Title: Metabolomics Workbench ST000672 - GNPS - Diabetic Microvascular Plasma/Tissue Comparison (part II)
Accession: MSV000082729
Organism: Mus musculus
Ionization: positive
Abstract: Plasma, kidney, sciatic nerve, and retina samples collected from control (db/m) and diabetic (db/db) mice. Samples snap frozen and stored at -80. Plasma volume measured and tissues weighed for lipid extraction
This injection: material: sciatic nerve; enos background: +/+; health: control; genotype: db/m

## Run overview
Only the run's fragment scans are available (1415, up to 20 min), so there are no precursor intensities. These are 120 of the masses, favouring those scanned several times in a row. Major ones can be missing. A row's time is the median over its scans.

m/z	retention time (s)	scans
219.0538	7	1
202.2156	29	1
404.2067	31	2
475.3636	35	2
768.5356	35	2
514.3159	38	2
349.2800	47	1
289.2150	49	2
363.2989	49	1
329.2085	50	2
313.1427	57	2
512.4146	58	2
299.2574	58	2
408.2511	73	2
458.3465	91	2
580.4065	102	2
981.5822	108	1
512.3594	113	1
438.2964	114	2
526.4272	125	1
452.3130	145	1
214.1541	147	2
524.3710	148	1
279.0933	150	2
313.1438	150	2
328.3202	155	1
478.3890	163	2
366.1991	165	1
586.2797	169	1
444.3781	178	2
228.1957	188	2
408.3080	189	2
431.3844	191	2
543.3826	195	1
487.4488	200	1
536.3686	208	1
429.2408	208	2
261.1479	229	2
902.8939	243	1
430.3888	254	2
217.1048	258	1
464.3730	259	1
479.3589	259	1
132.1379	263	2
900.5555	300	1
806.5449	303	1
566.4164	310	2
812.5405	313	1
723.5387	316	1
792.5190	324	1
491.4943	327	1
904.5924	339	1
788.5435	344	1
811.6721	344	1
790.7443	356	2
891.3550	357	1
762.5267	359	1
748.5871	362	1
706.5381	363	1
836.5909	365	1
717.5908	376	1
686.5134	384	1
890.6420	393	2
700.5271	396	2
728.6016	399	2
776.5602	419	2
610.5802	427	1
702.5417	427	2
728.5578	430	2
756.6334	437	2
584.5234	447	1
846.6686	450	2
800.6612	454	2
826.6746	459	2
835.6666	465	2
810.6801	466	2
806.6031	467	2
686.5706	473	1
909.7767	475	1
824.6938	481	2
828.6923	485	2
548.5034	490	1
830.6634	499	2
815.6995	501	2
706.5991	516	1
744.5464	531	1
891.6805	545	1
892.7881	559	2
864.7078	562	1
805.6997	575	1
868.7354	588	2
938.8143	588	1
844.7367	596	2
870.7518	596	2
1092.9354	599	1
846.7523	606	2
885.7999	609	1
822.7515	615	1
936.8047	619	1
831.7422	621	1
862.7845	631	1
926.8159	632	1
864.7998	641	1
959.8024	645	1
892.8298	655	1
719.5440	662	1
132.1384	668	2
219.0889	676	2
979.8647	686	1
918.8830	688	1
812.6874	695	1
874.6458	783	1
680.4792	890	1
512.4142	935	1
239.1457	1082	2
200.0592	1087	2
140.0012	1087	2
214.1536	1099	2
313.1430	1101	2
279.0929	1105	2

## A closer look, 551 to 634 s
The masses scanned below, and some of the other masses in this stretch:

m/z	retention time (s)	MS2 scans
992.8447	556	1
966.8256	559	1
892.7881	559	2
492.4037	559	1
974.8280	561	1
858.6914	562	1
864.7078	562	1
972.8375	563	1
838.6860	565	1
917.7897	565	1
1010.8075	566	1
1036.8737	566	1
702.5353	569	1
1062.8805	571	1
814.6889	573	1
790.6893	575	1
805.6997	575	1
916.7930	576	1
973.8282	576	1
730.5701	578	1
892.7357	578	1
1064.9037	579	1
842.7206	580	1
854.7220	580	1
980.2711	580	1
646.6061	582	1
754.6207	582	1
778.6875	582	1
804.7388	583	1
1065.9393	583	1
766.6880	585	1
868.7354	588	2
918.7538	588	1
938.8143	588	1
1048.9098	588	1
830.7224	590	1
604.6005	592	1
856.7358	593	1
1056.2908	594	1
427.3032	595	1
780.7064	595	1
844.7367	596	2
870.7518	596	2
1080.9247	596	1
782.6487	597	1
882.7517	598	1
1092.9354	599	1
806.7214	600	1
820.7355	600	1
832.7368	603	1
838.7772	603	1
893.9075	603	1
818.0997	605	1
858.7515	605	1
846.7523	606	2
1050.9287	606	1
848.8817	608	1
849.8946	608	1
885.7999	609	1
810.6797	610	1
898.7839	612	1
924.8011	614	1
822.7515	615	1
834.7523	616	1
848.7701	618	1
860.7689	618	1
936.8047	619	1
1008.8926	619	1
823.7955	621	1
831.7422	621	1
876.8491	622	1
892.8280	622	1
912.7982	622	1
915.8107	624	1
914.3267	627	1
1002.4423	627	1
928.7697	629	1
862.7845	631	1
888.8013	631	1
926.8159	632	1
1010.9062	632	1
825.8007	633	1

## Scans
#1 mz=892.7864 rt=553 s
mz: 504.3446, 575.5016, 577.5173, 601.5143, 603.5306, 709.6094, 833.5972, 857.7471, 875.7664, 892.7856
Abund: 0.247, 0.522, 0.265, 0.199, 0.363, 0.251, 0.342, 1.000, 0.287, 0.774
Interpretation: Composition C55H104NO7+; not identified further. What was isolated is the M+2 isotope of that ion.

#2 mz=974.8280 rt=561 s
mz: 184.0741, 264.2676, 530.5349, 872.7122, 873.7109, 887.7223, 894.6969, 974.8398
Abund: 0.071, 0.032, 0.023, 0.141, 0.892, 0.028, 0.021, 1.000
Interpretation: Ion formula probably C55H113N3O8P+. This ion alone may not settle the call.
Peak formulas, by exact mass: m/z 184.0741 C5H15NO4P+ | m/z 872.7122 C50H99NO8P+ | m/z 873.7109 C49H98N2O8P+ | m/z 974.8398 C55H113N3O8P+ precursor

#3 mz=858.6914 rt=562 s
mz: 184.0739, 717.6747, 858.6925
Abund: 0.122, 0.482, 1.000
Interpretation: Composition C49H97NO8P+; not identified further. Class: Glycerophospholipids.
Peak formulas, by exact mass: m/z 184.0739 C5H15NO4P+ | m/z 717.6747 C47H89O4+ | m/z 858.6925 C49H97NO8P+ precursor

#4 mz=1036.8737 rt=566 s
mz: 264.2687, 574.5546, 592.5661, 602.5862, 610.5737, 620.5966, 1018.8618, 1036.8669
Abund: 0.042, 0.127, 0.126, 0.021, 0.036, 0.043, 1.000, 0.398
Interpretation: Ion C62H118NO10+, likely [M+H]+ of C62H117NO10; structure open. Class: Sphingolipids.
Peak formulas, by exact mass: m/z 264.2687 C18H34N+ | m/z 574.5546 C38H72NO2+ | m/z 592.5661 C38H74NO3+ | m/z 620.5966 C40H78NO3+ | m/z 1018.8618 C62H116NO9+ | m/z 1036.8669 C62H118NO10+ precursor

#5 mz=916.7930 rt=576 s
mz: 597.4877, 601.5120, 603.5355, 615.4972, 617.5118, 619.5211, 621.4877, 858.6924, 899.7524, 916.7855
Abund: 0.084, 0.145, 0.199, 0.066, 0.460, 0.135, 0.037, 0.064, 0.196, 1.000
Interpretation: No formula scored well. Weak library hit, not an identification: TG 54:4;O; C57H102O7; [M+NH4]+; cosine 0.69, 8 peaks.

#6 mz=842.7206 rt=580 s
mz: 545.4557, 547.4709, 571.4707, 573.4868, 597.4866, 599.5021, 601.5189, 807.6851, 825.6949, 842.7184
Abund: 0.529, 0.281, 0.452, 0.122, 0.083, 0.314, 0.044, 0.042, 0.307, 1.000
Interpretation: [M+NH4]+ of TG 50:5, C53H92O6 (rule-based lipid annotation).
Peak formulas, by exact mass: m/z 545.4557 C35H61O4+ | m/z 547.4709 C35H63O4+ | m/z 571.4707 C37H63O4+ | m/z 573.4868 C37H65O4+ | m/z 597.4866 C39H65O4+ | m/z 599.5021 C39H67O4+ | m/z 601.5189 C39H69O4+ | m/z 807.6851 C53H91O5+ | m/z 825.6949 C53H93O6+ | m/z 842.7184 C53H96NO6+ precursor

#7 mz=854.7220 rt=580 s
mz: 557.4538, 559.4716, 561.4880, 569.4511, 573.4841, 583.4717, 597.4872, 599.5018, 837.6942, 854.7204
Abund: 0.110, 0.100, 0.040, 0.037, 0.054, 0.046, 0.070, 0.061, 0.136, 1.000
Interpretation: [M+NH4]+ of TG 51:6, C54H92O6 (rule-based lipid annotation).
Peak formulas, by exact mass: m/z 559.4716 C36H63O4+ | m/z 561.4880 C36H65O4+ | m/z 583.4717 C38H63O4+ | m/z 597.4872 C39H65O4+ | m/z 599.5018 C39H67O4+ | m/z 837.6942 C54H93O6+ | m/z 854.7204 C54H96NO6+ precursor

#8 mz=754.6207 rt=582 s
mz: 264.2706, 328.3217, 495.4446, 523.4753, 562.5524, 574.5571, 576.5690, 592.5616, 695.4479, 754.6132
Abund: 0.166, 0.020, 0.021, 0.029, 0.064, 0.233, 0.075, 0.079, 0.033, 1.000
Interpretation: [M+H]+ of HexCer 18:1;O2/20:1, C44H83NO8 (rule-based lipid annotation). Double-bond positions are not determined.
Peak formulas, by exact mass: m/z 264.2706 C18H34N+ | m/z 328.3217 C20H42NO2+ | m/z 495.4446 C31H59O4+ | m/z 523.4753 C33H63O4+ | m/z 574.5571 C38H72NO2+ | m/z 592.5616 C42H72O+• | m/z 754.6132 C44H84NO8+ precursor

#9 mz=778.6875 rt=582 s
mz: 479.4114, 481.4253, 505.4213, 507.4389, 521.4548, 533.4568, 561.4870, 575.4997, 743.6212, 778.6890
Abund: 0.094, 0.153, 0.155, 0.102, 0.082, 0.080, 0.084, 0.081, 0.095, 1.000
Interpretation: triacylglycerol; TG 45:2; C48H88O6; [M+NH4]+.
Peak formulas, by exact mass: m/z 479.4114 C30H55O4+ | m/z 481.4253 C30H57O4+ | m/z 521.4548 C33H61O4+ | m/z 533.4568 C34H61O4+ | m/z 561.4870 C36H65O4+ | m/z 778.6890 C48H92NO6+ precursor

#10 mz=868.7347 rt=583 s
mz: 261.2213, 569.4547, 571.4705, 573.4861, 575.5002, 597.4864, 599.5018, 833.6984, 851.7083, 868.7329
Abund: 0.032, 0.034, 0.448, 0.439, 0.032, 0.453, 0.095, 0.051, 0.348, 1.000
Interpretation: Level 3: TG 52:6 | C55H94O6 | [M+NH4]+. Sum composition; the individual chains are not resolved.
Peak formulas, by exact mass: m/z 261.2213 C18H29O+ | m/z 569.4547 C37H61O4+ | m/z 571.4705 C37H63O4+ | m/z 573.4861 C37H65O4+ | m/z 597.4864 C39H65O4+ | m/z 599.5018 C39H67O4+ | m/z 868.7329 C55H98NO6+ precursor

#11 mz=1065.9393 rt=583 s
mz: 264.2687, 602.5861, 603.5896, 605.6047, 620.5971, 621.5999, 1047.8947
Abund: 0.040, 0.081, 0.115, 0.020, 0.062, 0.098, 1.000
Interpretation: Ion formula probably C64H125N2O9+. This ion alone may not settle the call.

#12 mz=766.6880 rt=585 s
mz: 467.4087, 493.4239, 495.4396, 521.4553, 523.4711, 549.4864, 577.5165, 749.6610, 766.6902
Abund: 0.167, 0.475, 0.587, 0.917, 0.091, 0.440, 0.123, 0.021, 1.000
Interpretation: [M+NH4]+ of TG 44:1, C47H88O6 (rule-based lipid annotation).
Peak formulas, by exact mass: m/z 467.4087 C29H55O4+ | m/z 493.4239 C31H57O4+ | m/z 495.4396 C31H59O4+ | m/z 521.4553 C33H61O4+ | m/z 523.4711 C33H63O4+ | m/z 549.4864 C35H65O4+ | m/z 766.6902 C47H92NO6+ precursor

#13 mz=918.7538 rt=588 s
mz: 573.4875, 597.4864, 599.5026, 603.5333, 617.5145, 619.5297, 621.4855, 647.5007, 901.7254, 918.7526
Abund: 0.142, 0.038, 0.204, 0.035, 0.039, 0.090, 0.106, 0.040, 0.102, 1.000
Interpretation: Level 3: TG 56:9 | C59H96O6 | [M+NH4]+. Only the total of carbons and double bonds is known.
Peak formulas, by exact mass: m/z 573.4875 C37H65O4+ | m/z 597.4864 C39H65O4+ | m/z 599.5026 C39H67O4+ | m/z 603.5333 C39H71O4+ | m/z 617.5145 C39H69O5+ | m/z 619.5297 C39H71O5+ | m/z 901.7254 C59H97O6+ | m/z 918.7526 C59H100NO6+ precursor

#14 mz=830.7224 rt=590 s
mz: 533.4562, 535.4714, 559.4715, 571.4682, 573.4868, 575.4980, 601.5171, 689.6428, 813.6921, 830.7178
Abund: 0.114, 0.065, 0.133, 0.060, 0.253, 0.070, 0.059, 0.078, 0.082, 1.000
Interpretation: Level 3: TG 49:4 | C52H92O6 | [M+NH4]+. Sum composition; the individual chains are not resolved.
Peak formulas, by exact mass: m/z 533.4562 C34H61O4+ | m/z 535.4714 C34H63O4+ | m/z 559.4715 C36H63O4+ | m/z 573.4868 C37H65O4+ | m/z 601.5171 C39H69O4+ | m/z 689.6428 C45H85O4+ | m/z 830.7178 C52H96NO6+ precursor

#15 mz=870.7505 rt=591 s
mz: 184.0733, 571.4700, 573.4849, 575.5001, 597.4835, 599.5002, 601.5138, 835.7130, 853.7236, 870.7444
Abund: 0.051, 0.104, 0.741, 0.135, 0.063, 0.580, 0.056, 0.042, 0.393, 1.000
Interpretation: [M+NH4]+ of TG 52:5, C55H96O6 (rule-based lipid annotation).

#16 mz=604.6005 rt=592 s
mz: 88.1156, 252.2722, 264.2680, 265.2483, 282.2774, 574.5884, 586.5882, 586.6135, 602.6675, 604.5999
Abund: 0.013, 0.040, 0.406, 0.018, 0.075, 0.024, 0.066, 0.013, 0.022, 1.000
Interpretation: Level 3: Cer 18:1;O2/22:0 | C40H79NO3 | [M+H-H2O]+. Double-bond positions are not determined.
Peak formulas, by exact mass: m/z 264.2680 C18H34N+ | m/z 604.5999 C40H78NO2+ precursor

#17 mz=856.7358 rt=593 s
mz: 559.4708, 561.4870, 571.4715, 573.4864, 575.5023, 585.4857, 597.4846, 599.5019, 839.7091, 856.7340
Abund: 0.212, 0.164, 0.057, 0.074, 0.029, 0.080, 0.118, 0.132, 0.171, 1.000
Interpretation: [M+NH4]+ of TG 51:5, C54H94O6 (rule-based lipid annotation).
Peak formulas, by exact mass: m/z 559.4708 C36H63O4+ | m/z 561.4870 C36H65O4+ | m/z 571.4715 C37H63O4+ | m/z 573.4864 C37H65O4+ | m/z 575.5023 C37H67O4+ | m/z 599.5019 C39H67O4+ | m/z 856.7340 C54H98NO6+ precursor

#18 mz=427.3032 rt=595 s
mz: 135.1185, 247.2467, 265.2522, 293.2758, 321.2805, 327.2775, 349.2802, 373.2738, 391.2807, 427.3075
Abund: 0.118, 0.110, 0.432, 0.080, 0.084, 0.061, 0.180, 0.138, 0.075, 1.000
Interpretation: Neutral losses: 3 H2O to 373.2738, C6H10O5 to 265.2522. No formula scored well. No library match.

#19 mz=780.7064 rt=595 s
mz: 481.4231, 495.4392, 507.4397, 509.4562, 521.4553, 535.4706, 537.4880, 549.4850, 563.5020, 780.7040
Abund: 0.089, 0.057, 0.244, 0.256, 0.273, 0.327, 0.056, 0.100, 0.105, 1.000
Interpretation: Level 3: TG 45:1 | C48H90O6 | [M+NH4]+. Sum composition; the individual chains are not resolved.
Peak formulas, by exact mass: m/z 495.4392 C31H59O4+ | m/z 507.4397 C32H59O4+ | m/z 509.4562 C32H61O4+ | m/z 521.4553 C33H61O4+ | m/z 535.4706 C34H63O4+ | m/z 537.4880 C34H65O4+ | m/z 563.5020 C36H67O4+ | m/z 780.7040 C48H94NO6+ precursor

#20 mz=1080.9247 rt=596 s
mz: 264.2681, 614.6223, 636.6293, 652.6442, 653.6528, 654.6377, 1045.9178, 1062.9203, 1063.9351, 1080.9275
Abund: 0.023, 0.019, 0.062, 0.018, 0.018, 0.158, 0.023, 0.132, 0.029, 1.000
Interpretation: [M+H]+ of C65H123NO10; a weak lead is CCCCCCCCC=CCCCCCCCCCCCCC(O)C(=O)NC(COC1OC(CO)C(O)C(O)C1OC(=O)CCCCCCCCCCCCCCCCC)C(O)C=CCCCCCCCCCCCC or something close to it. What was isolated is the M+2 isotope of that ion.

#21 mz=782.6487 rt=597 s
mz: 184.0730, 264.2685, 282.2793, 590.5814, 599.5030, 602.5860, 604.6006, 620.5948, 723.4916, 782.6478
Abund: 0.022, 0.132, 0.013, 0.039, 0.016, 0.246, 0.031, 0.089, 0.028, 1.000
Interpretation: Level 3: HexCer 18:1;O2/22:1 | C46H87NO8 | [M+H]+.
Peak formulas, by exact mass: m/z 264.2685 C18H34N+ | m/z 282.2793 C18H36NO+ | m/z 590.5814 C43H74+• | m/z 602.5860 C40H76NO2+ | m/z 604.6006 C40H78NO2+ | m/z 782.6478 C46H88NO8+ precursor

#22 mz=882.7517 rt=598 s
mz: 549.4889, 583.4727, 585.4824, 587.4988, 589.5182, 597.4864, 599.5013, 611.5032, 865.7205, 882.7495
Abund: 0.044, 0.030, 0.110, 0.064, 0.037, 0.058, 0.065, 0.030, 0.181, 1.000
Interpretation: Formula only (level 4): ion C56H100NO6+; adduct uncertain.
Peak formulas, by exact mass: m/z 549.4889 C35H65O4+ | m/z 583.4727 C38H63O4+ | m/z 589.5182 C38H69O4+ | m/z 597.4864 C39H65O4+ | m/z 611.5032 C40H67O4+ | m/z 882.7495 C56H100NO6+ precursor

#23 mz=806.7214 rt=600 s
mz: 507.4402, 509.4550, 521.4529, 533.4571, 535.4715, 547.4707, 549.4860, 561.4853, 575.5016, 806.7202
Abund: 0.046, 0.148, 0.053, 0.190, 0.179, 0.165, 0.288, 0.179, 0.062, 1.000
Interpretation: triacylglycerol; TG 47:2; C50H92O6; [M+NH4]+.
Peak formulas, by exact mass: m/z 507.4402 C32H59O4+ | m/z 509.4550 C32H61O4+ | m/z 533.4571 C34H61O4+ | m/z 535.4715 C34H63O4+ | m/z 547.4707 C35H63O4+ | m/z 549.4860 C35H65O4+ | m/z 575.5016 C37H67O4+ | m/z 806.7202 C50H96NO6+ precursor

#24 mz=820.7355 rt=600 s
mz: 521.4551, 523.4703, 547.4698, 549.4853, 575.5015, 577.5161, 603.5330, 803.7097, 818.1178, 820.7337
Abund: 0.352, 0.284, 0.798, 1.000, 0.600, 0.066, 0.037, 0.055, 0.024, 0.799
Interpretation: [M+NH4]+ of TG 48:2, C51H94O6 (rule-based lipid annotation).
Peak formulas, by exact mass: m/z 521.4551 C33H61O4+ | m/z 523.4703 C33H63O4+ | m/z 575.5015 C37H67O4+ | m/z 803.7097 C51H95O6+ | m/z 820.7337 C51H98NO6+ precursor

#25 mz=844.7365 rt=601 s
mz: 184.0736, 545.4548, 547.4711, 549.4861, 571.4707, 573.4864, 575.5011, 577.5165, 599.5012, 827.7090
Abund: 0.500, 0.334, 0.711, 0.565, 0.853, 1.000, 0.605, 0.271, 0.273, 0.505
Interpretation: triacylglycerol; TG 50:4; C53H94O6; [M+NH4]+. Sum composition; the individual chains are not resolved.
Peak formulas, by exact mass: m/z 545.4548 C35H61O4+ | m/z 547.4711 C35H63O4+ | m/z 549.4861 C35H65O4+ | m/z 571.4707 C37H63O4+ | m/z 573.4864 C37H65O4+

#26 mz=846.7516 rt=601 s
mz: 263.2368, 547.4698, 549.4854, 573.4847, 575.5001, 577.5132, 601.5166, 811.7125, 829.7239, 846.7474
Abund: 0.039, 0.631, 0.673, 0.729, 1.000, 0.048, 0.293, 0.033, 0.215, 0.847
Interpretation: triacylglycerol; TG 50:3; C53H96O6; [M+NH4]+.

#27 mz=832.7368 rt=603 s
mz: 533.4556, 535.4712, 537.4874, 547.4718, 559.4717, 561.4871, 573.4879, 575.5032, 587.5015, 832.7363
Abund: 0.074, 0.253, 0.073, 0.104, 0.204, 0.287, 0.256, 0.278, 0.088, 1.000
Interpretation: Level 3: TG 49:3 | C52H94O6 | [M+NH4]+. Sum composition; the individual chains are not resolved.
Peak formulas, by exact mass: m/z 533.4556 C34H61O4+ | m/z 535.4712 C34H63O4+ | m/z 537.4874 C34H65O4+ | m/z 547.4718 C35H63O4+ | m/z 559.4717 C36H63O4+ | m/z 561.4871 C36H65O4+ | m/z 573.4879 C37H65O4+ | m/z 575.5032 C37H67O4+ | m/z 587.5015 C38H67O4+ | m/z 832.7363 C52H98NO6+ precursor

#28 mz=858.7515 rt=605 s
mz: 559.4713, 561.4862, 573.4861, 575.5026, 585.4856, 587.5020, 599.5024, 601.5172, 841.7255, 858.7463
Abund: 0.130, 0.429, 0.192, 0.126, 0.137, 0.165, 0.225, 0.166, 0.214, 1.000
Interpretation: [M+NH4]+ of TG 51:4, C54H96O6 (rule-based lipid annotation). Only the total of carbons and double bonds is known.
Peak formulas, by exact mass: m/z 559.4713 C36H63O4+ | m/z 561.4862 C36H65O4+ | m/z 573.4861 C37H65O4+ | m/z 575.5026 C37H67O4+ | m/z 587.5020 C38H67O4+ | m/z 599.5024 C39H67O4+ | m/z 601.5172 C39H69O4+ | m/z 841.7255 C54H97O6+

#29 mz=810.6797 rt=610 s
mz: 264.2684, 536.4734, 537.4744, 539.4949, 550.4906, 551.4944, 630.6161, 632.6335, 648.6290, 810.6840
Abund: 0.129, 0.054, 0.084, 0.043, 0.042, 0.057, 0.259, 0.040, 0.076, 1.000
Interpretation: HexCer 18:1;O2/24:1, C48H91NO8, [M+H]+; hexosylceramide by its class-specific fragments. Double-bond positions are not determined.
Peak formulas, by exact mass: m/z 264.2684 C18H34N+ | m/z 632.6335 C42H82NO2+ | m/z 648.6290 C42H82NO3+ | m/z 810.6840 C48H92NO8+ precursor

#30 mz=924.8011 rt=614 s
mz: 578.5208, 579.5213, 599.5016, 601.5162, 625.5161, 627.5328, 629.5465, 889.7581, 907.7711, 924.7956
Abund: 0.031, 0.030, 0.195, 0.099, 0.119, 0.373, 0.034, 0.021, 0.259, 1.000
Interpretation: Level 3: TG 56:6 | C59H102O6 | [M+NH4]+. Sum composition; the individual chains are not resolved.
Peak formulas, by exact mass: m/z 599.5016 C39H67O4+ | m/z 627.5328 C41H71O4+ | m/z 924.7956 C59H106NO6+ precursor

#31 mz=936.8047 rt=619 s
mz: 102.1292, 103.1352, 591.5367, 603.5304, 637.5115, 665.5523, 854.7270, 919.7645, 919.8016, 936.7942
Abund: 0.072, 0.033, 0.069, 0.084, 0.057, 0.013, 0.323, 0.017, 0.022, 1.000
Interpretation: Composition C60H106NO6+; not identified further. Class: Glycerolipids.
Peak formulas, by exact mass: m/z 591.5367 C38H71O4+ | m/z 637.5115 C41H67NO4+• | m/z 665.5523 C44H73O4+ | m/z 854.7270 C54H96NO6+ | m/z 936.7942 C60H106NO6+ precursor

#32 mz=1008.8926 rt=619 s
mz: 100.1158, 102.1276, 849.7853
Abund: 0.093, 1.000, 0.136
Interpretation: Ion formula probably C65H118NO6+.

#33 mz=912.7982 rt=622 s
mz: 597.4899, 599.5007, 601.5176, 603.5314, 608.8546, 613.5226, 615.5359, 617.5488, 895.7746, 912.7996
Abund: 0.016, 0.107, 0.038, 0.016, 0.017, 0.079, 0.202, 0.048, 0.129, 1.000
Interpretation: Lipid: TG 55:5 (C58H102O6, [M+NH4]+). Only the total of carbons and double bonds is known.
Peak formulas, by exact mass: m/z 597.4899 C39H65O4+ | m/z 601.5176 C39H69O4+ | m/z 613.5226 C40H69O4+ | m/z 615.5359 C40H71O4+ | m/z 617.5488 C40H73O4+ | m/z 895.7746 C58H103O6+ | m/z 912.7996 C58H106NO6+ precursor

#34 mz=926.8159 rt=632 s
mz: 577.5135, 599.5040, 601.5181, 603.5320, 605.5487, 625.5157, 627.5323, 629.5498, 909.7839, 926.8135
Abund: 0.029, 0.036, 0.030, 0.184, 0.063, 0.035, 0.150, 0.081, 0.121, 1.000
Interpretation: Composition C59H108NO6+; not identified further.

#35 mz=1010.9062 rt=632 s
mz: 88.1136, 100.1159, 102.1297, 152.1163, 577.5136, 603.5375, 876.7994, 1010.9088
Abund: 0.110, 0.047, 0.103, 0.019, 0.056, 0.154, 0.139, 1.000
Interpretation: Ion formula probably C65H120NO6+.

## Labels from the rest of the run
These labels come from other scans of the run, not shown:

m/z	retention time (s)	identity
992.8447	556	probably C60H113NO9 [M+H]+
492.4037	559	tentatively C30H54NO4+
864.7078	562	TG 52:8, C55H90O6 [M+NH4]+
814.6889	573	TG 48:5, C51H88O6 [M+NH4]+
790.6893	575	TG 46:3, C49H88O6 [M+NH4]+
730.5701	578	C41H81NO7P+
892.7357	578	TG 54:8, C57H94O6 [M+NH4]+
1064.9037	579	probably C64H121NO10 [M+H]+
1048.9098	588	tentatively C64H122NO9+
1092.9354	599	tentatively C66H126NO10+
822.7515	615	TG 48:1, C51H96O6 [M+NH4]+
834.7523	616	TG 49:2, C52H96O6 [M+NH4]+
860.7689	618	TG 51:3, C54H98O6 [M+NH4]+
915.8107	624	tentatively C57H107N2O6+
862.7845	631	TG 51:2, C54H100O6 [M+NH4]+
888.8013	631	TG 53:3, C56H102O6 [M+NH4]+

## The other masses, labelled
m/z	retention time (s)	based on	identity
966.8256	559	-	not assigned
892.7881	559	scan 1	perhaps an isotope peak of C55H104NO7+
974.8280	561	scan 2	tentatively C55H113N3O8P+
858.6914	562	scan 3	C49H97NO8P+
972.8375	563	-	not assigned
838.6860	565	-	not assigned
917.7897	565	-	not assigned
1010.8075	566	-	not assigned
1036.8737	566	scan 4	probably C62H117NO10 [M+H]+
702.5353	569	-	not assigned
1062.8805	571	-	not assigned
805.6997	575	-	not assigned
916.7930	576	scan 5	not assigned
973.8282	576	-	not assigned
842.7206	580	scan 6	TG 50:5, C53H92O6 [M+NH4]+
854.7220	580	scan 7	TG 51:6, C54H92O6 [M+NH4]+
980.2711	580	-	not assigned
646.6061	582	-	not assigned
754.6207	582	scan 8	HexCer 18:1;O2/20:1, C44H83NO8 [M+H]+
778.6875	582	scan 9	TG 45:2, C48H88O6 [M+NH4]+
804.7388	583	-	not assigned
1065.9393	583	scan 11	tentatively C64H125N2O9+
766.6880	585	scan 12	TG 44:1, C47H88O6 [M+NH4]+
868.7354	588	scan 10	TG 52:6, C55H94O6 [M+NH4]+
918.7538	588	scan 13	TG 56:9, C59H96O6 [M+NH4]+
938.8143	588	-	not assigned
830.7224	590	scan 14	TG 49:4, C52H92O6 [M+NH4]+
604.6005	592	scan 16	Cer 18:1;O2/22:0, C40H79NO3 [M+H-H2O]+
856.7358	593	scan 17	TG 51:5, C54H94O6 [M+NH4]+
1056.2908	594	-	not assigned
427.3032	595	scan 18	not assigned
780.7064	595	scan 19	TG 45:1, C48H90O6 [M+NH4]+
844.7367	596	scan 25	TG 50:4, C53H94O6 [M+NH4]+
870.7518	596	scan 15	TG 52:5, C55H96O6 [M+NH4]+
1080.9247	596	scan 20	perhaps an isotope peak of C65H124NO10+
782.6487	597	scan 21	HexCer 18:1;O2/22:1, C46H87NO8 [M+H]+
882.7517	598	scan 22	C56H100NO6+
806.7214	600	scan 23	TG 47:2, C50H92O6 [M+NH4]+
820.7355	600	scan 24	TG 48:2, C51H94O6 [M+NH4]+
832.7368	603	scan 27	TG 49:3, C52H94O6 [M+NH4]+
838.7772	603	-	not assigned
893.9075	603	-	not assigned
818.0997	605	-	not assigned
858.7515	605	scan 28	TG 51:4, C54H96O6 [M+NH4]+
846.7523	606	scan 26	TG 50:3, C53H96O6 [M+NH4]+
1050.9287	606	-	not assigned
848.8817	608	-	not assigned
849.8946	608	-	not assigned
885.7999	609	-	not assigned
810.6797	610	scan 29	HexCer 18:1;O2/24:1, C48H91NO8 [M+H]+
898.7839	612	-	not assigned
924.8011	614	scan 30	TG 56:6, C59H102O6 [M+NH4]+
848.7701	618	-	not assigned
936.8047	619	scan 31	C60H106NO6+
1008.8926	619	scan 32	tentatively C65H118NO6+
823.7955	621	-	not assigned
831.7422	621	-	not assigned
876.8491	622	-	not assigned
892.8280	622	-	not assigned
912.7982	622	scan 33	TG 55:5, C58H102O6 [M+NH4]+
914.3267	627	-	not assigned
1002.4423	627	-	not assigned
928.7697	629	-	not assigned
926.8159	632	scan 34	probably C59H108NO6+
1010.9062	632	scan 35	tentatively C65H120NO6+
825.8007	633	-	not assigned